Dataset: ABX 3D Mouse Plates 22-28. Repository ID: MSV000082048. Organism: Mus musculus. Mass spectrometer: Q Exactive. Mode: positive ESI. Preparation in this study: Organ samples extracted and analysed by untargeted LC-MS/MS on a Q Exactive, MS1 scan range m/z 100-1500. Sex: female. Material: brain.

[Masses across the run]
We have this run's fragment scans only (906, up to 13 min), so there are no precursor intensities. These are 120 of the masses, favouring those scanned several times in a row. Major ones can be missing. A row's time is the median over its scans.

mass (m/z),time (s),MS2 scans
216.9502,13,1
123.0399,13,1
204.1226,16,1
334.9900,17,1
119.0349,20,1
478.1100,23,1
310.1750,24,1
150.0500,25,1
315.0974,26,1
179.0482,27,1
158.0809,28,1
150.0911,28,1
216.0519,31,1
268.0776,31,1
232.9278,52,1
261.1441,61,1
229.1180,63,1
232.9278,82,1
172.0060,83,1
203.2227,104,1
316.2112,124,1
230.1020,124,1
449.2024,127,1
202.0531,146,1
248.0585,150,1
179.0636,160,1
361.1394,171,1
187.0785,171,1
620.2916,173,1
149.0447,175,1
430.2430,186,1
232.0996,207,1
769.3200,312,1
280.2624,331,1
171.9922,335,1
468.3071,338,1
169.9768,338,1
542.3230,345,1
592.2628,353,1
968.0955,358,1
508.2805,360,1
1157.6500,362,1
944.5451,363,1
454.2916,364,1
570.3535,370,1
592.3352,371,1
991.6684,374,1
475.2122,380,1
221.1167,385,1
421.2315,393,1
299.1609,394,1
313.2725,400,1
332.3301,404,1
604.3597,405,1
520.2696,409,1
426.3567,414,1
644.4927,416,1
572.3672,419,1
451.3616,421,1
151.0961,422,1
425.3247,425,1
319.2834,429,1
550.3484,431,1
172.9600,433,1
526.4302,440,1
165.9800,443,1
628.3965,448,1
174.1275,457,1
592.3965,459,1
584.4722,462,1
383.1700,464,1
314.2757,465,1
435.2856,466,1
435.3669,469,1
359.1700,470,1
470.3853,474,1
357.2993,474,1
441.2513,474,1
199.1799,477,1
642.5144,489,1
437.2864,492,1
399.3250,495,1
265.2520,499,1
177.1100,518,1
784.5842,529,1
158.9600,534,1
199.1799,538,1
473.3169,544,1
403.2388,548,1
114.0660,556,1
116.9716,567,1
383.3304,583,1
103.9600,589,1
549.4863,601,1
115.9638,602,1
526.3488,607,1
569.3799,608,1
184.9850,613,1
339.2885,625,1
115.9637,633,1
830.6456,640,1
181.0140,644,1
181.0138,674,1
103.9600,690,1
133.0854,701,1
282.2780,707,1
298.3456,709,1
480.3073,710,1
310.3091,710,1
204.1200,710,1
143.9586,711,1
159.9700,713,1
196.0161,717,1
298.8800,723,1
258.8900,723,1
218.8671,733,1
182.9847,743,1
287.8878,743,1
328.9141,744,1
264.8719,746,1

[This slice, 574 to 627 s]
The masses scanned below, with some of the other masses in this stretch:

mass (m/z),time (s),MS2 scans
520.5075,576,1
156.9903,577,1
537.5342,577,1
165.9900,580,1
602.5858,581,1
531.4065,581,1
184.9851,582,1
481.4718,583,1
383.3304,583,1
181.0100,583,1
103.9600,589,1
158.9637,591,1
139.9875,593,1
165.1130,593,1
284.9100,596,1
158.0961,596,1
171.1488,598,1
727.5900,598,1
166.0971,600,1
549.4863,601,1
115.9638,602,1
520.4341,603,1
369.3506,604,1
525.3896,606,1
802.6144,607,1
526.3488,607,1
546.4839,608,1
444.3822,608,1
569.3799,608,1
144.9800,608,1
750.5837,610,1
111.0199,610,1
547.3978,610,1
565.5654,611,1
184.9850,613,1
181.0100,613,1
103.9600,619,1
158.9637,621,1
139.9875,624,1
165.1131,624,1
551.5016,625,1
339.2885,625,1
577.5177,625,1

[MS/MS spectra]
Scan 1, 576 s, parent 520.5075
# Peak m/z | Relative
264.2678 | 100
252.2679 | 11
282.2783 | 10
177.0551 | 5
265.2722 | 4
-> Fragments: 264.2678 C18H34N+, 252.2679 C17H34N+. The fragments point to ceramide: Cer 18:1;O2/16:0, C34H67NO3, [M+H-H2O]+.

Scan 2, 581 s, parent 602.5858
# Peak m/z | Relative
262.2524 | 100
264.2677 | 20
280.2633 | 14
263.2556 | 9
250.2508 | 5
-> Composition C40H76NO2+; not identified further. (p = 1.00) Likely class: Fatty Acyls.

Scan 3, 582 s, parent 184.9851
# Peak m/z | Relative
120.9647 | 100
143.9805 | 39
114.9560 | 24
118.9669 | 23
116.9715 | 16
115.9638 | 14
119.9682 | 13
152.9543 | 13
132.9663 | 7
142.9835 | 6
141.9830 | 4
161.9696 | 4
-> Likely inorganic or metal-containing ion. (p = 0.80)

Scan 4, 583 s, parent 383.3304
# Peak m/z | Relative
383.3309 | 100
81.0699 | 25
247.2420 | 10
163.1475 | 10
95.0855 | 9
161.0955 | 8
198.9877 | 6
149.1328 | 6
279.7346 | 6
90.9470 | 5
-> Tentatively Cholest-4,6-Dien-3-One, CC(C)CCCC(C)C1CCC2C3C=CC4=CC(=O)CCC4(C)C3CCC12C (C27H42O, [M+H]+). (p = 0.59). Likely class: Steroids and steroid derivatives.
Structure candidates for C27H42O [M+H]+, most likely first:
Cholest-4,6-Dien-3-One, CC(C)CCCC(C)C1CCC2C3C=CC4=CC(=O)CCC4(C)C3CCC12C, p=0.59
3,5-cholestadien-7-one, CC(C)CCCC(C)C1CCC2C3C(=O)C=C4C=CCCC4(C)C3CCC12C, p=0.20
something else, p=0.21

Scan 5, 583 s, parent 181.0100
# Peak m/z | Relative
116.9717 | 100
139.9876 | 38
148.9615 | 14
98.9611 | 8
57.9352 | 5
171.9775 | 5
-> Likely inorganic or metal-containing ion. (p = 0.80)

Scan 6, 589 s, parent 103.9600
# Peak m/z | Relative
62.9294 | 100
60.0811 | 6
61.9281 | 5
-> Likely inorganic or metal-containing ion. This scan alone may not settle the call. (p = 0.78)

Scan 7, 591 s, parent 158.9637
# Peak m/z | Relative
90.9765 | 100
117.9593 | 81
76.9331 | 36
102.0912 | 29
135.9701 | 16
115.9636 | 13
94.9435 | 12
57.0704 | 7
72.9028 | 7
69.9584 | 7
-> Likely salt cluster ion. (p = 0.80)

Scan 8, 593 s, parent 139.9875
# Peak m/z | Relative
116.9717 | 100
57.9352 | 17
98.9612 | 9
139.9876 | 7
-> Likely inorganic or metal-containing ion. (p = 0.80)

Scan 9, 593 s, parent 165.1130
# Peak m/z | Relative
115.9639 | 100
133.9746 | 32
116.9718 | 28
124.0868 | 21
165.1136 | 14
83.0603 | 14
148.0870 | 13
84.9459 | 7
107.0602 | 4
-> Neutral losses: NH3 to 148.0870. Fragment formulas: 148.0870 C8H10N3+, 124.0868 C6H10N3+, 107.0602 C6H7N2+, 83.0603 C4H7N2+. Best ion formula, uncertain: C8H13N4+. Some main peaks are unassigned, so the spectrum may be mixed.

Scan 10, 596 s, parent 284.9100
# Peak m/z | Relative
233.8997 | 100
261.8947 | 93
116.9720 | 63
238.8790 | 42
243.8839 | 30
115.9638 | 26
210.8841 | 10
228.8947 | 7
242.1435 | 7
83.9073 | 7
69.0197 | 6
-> Likely inorganic or metal-containing ion. (p = 0.80)

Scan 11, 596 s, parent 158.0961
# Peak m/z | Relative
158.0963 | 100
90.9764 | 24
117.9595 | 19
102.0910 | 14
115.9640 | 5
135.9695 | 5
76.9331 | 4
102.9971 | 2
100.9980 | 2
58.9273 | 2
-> Likely inorganic or metal-containing ion. (p = 0.80)

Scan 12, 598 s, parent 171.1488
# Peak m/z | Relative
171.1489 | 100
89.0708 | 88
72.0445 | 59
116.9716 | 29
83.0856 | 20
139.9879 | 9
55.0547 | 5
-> Tentatively 3-Cyclohexyl-1,1-dimethylurea, CN(C)C(=O)NC1CCCCC1 (C9H18N2O, [M+H]+). (p = 0.57).
Structure candidates for C9H18N2O [M+H]+, most likely first:
3-Cyclohexyl-1,1-dimethylurea, CN(C)C(=O)NC1CCCCC1, p=0.57
something else, p=0.43

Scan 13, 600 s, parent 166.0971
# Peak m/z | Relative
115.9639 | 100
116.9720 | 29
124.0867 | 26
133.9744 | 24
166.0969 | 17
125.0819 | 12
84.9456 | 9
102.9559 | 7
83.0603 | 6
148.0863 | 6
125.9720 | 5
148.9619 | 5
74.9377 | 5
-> Neutral losses: C2H2O to 124.0867. Composition C8H12N3O+; not identified further. This scan alone may not settle the call. Some main peaks are unassigned, so the spectrum may be mixed.

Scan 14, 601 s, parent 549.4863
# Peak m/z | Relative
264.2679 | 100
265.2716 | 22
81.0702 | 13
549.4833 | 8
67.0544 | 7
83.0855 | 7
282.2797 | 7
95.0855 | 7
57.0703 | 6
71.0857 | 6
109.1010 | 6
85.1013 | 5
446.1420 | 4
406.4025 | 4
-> Composition C35H65O4+; not identified further. This scan alone may not settle the call. Some main peaks are unassigned, so the spectrum may be mixed.

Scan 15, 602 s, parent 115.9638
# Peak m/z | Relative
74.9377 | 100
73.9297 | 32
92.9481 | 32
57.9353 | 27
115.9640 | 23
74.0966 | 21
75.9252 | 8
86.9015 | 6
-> Likely inorganic or metal-containing ion. (p = 0.80)

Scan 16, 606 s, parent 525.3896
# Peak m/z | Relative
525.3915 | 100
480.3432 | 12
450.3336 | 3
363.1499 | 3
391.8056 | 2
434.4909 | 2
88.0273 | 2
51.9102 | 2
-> Composition C32H54NaO4+; not identified further. This ion alone may not settle the call.

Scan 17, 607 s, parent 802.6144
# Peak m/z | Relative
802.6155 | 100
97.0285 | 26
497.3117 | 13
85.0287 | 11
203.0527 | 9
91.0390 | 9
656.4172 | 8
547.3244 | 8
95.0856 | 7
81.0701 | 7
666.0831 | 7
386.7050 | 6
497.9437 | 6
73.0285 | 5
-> By mass alone: 97.0285 C5H5O2+, 95.0856 C7H11+, 91.0390 C3H7O3+, 85.0287 C4H5O2+, 81.0701 C6H9+. No confident formula. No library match.

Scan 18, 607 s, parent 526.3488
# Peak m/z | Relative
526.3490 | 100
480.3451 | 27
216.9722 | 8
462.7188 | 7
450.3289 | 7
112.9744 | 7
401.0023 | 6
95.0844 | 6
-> Neutral losses: CH2O2 to 480.3451. Best ion formula, uncertain: C30H49NNaO5+. This ion alone may not settle the call.

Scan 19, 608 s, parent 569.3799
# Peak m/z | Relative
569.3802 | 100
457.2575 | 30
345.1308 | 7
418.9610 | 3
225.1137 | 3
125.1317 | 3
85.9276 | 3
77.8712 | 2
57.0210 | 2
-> [M+Na]+ of C33H54O6; a weak lead is Tris(2-ethylhexyl)trimellitate, CCCCC(CC)COC(=O)c1ccc(C(=O)OCC(CC)CCCC)c(C(=O)OCC(CC)CCCC)c1 or something close to it.

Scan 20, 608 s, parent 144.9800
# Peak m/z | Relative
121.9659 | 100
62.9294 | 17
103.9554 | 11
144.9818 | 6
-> Likely inorganic or metal-containing ion. This scan alone may not settle the call. (p = 0.78)

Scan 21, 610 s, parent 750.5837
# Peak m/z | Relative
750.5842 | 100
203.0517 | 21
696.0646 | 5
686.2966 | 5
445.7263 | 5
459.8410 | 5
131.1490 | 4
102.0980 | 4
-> Ion C42H81NNaO8+, likely [M+Na]+ of C42H81NO8; structure open.

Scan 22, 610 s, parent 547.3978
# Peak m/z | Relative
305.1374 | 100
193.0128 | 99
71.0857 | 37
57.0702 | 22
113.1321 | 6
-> Comes out with scan 19, and together they fit one molecule, C33H54O6, as [M+Na]+ there and [M+H]+ here. So this ion is probably C33H55O6+.

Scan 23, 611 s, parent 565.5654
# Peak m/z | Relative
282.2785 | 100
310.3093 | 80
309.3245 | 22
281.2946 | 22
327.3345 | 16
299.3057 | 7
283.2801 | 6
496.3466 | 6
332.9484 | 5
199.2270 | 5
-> Assigned product ions: 310.3093 C20H40NO+, 282.2785 C18H36NO+, 281.2946 C18H37N2+. [M+H]+ of C36H72N2O2; probably N-[2-(hexadecanoylamino)ethyl]octadecanamide, CCCCCCCCCCCCCCCCCC(=O)NCCNC(=O)CCCCCCCCCCCCCCC or a near isomer. (p = 0.73) Likely class: Fatty Acyls.

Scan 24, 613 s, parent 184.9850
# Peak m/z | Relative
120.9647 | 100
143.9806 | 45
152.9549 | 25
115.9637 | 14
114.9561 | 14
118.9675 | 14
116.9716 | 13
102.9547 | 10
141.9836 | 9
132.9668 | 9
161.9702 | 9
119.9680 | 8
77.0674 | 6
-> Likely inorganic or metal-containing ion. (p = 0.80)

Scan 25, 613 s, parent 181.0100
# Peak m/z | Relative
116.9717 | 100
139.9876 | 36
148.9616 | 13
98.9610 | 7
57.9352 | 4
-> Likely inorganic or metal-containing ion. (p = 0.80)

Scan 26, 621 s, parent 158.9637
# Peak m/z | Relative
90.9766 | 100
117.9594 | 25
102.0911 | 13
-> Likely salt cluster ion. (p = 0.80)

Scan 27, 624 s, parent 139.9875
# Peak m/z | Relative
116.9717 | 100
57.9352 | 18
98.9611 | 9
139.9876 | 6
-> Likely inorganic or metal-containing ion. (p = 0.80)

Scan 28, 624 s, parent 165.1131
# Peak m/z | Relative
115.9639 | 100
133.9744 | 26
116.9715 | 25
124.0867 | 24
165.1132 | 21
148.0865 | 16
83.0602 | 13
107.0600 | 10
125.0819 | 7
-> Neutral losses: NH3 to 148.0865. Best ion formula, uncertain: C8H13N4+. This scan alone may not settle the call. Some main peaks are unassigned, so the spectrum may be mixed.

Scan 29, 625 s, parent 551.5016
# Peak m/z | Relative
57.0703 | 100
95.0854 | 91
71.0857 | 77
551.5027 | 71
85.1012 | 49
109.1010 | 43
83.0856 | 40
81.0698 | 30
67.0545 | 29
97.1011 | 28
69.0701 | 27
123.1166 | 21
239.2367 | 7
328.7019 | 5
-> Fragment formulas: 95.0854 C7H11+, 85.1012 C6H13+, 71.0857 C5H11+, 57.0703 C4H9+. Composition C35H67O4+; not identified further. (p = 1.00) Likely class: Glycerolipids.

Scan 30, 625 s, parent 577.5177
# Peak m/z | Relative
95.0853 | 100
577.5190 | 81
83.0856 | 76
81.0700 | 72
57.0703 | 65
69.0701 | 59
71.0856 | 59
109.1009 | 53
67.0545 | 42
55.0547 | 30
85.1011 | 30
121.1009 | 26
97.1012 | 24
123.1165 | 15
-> Composition C37H69O4+; not identified further. (p = 1.00) Likely class: Glycerolipids.

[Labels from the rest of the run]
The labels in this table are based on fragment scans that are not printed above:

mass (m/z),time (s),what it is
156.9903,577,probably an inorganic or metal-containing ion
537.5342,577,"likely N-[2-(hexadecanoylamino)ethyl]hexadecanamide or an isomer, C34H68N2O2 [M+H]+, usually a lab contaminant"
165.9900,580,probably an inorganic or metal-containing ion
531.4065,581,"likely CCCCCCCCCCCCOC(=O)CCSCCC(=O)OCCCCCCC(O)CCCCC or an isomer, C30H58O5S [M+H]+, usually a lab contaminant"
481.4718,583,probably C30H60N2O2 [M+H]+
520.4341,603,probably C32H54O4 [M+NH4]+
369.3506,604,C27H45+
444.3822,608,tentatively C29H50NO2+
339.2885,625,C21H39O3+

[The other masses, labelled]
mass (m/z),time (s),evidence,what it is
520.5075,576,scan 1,"Cer 18:1;O2/16:0, C34H67NO3 [M+H-H2O]+"
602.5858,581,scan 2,C40H76NO2+
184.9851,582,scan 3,probably an inorganic or metal-containing ion
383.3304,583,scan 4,"tentatively Cholest-4,6-Dien-3-One, C27H42O [M+H]+"
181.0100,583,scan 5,probably an inorganic or metal-containing ion
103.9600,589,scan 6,probably an inorganic or metal-containing ion
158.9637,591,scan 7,probably a salt cluster ion
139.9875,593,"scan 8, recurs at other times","probably an inorganic or metal-containing ion (perhaps background, or a peak's tail)"
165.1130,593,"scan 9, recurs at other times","tentatively C8H13N4+ (the spectrum may be mixed) (perhaps background, or a peak's tail)"
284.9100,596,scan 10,probably an inorganic or metal-containing ion
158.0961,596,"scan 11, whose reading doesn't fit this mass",unlabelled
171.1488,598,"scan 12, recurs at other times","tentatively 3-Cyclohexyl-1,1-dimethylurea, C9H18N2O [M+H]+ (perhaps background, or a peak's tail)"
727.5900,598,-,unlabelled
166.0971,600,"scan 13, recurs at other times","probably C8H12N3O+ (the spectrum may be mixed) (perhaps background, or a peak's tail)"
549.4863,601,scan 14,probably C35H65O4+ (the spectrum may be mixed)
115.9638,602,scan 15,probably an inorganic or metal-containing ion
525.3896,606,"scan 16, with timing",probably [M+Na]+ of the molecule that gives 520.4341 (C32H54O4)
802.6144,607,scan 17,unlabelled
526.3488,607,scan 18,tentatively C30H49NNaO5+
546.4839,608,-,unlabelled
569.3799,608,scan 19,"tentatively Tris(2-ethylhexyl)trimellitate or an isomer, C33H54O6 [M+Na]+, usually a lab contaminant"
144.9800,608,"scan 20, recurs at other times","probably an inorganic or metal-containing ion (perhaps background, or a peak's tail)"
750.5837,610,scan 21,probably C42H81NO8 [M+Na]+
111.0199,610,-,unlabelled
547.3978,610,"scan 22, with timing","probably [M+H]+ of the molecule that gives 569.3799 (tentatively Tris(2-ethylhexyl)trimellitate or an isomer), usually a lab contaminant"
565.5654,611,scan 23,"likely N-[2-(hexadecanoylamino)ethyl]octadecanamide or an isomer, C36H72N2O2 [M+H]+, usually a lab contaminant"
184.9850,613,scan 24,probably an inorganic or metal-containing ion
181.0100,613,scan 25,probably an inorganic or metal-containing ion
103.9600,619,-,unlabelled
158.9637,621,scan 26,probably a salt cluster ion
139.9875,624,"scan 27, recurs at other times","probably an inorganic or metal-containing ion (perhaps background, or a peak's tail)"
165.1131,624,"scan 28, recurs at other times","tentatively C8H13N4+ (the spectrum may be mixed) (perhaps background, or a peak's tail)"
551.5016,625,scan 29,C35H67O4+
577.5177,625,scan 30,C37H69O4+

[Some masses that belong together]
- At 603 s, 2 masses probably come from one molecule, C32H54O4: 520.4341 [M+NH4]+ and 525.3896 [M+Na]+.
- At 608 s, 2 masses probably come from one molecule, tentatively Tris(2-ethylhexyl)trimellitate or an isomer (C33H54O6), usually a lab contaminant: 569.3799 [M+Na]+ and 547.3978 [M+H]+.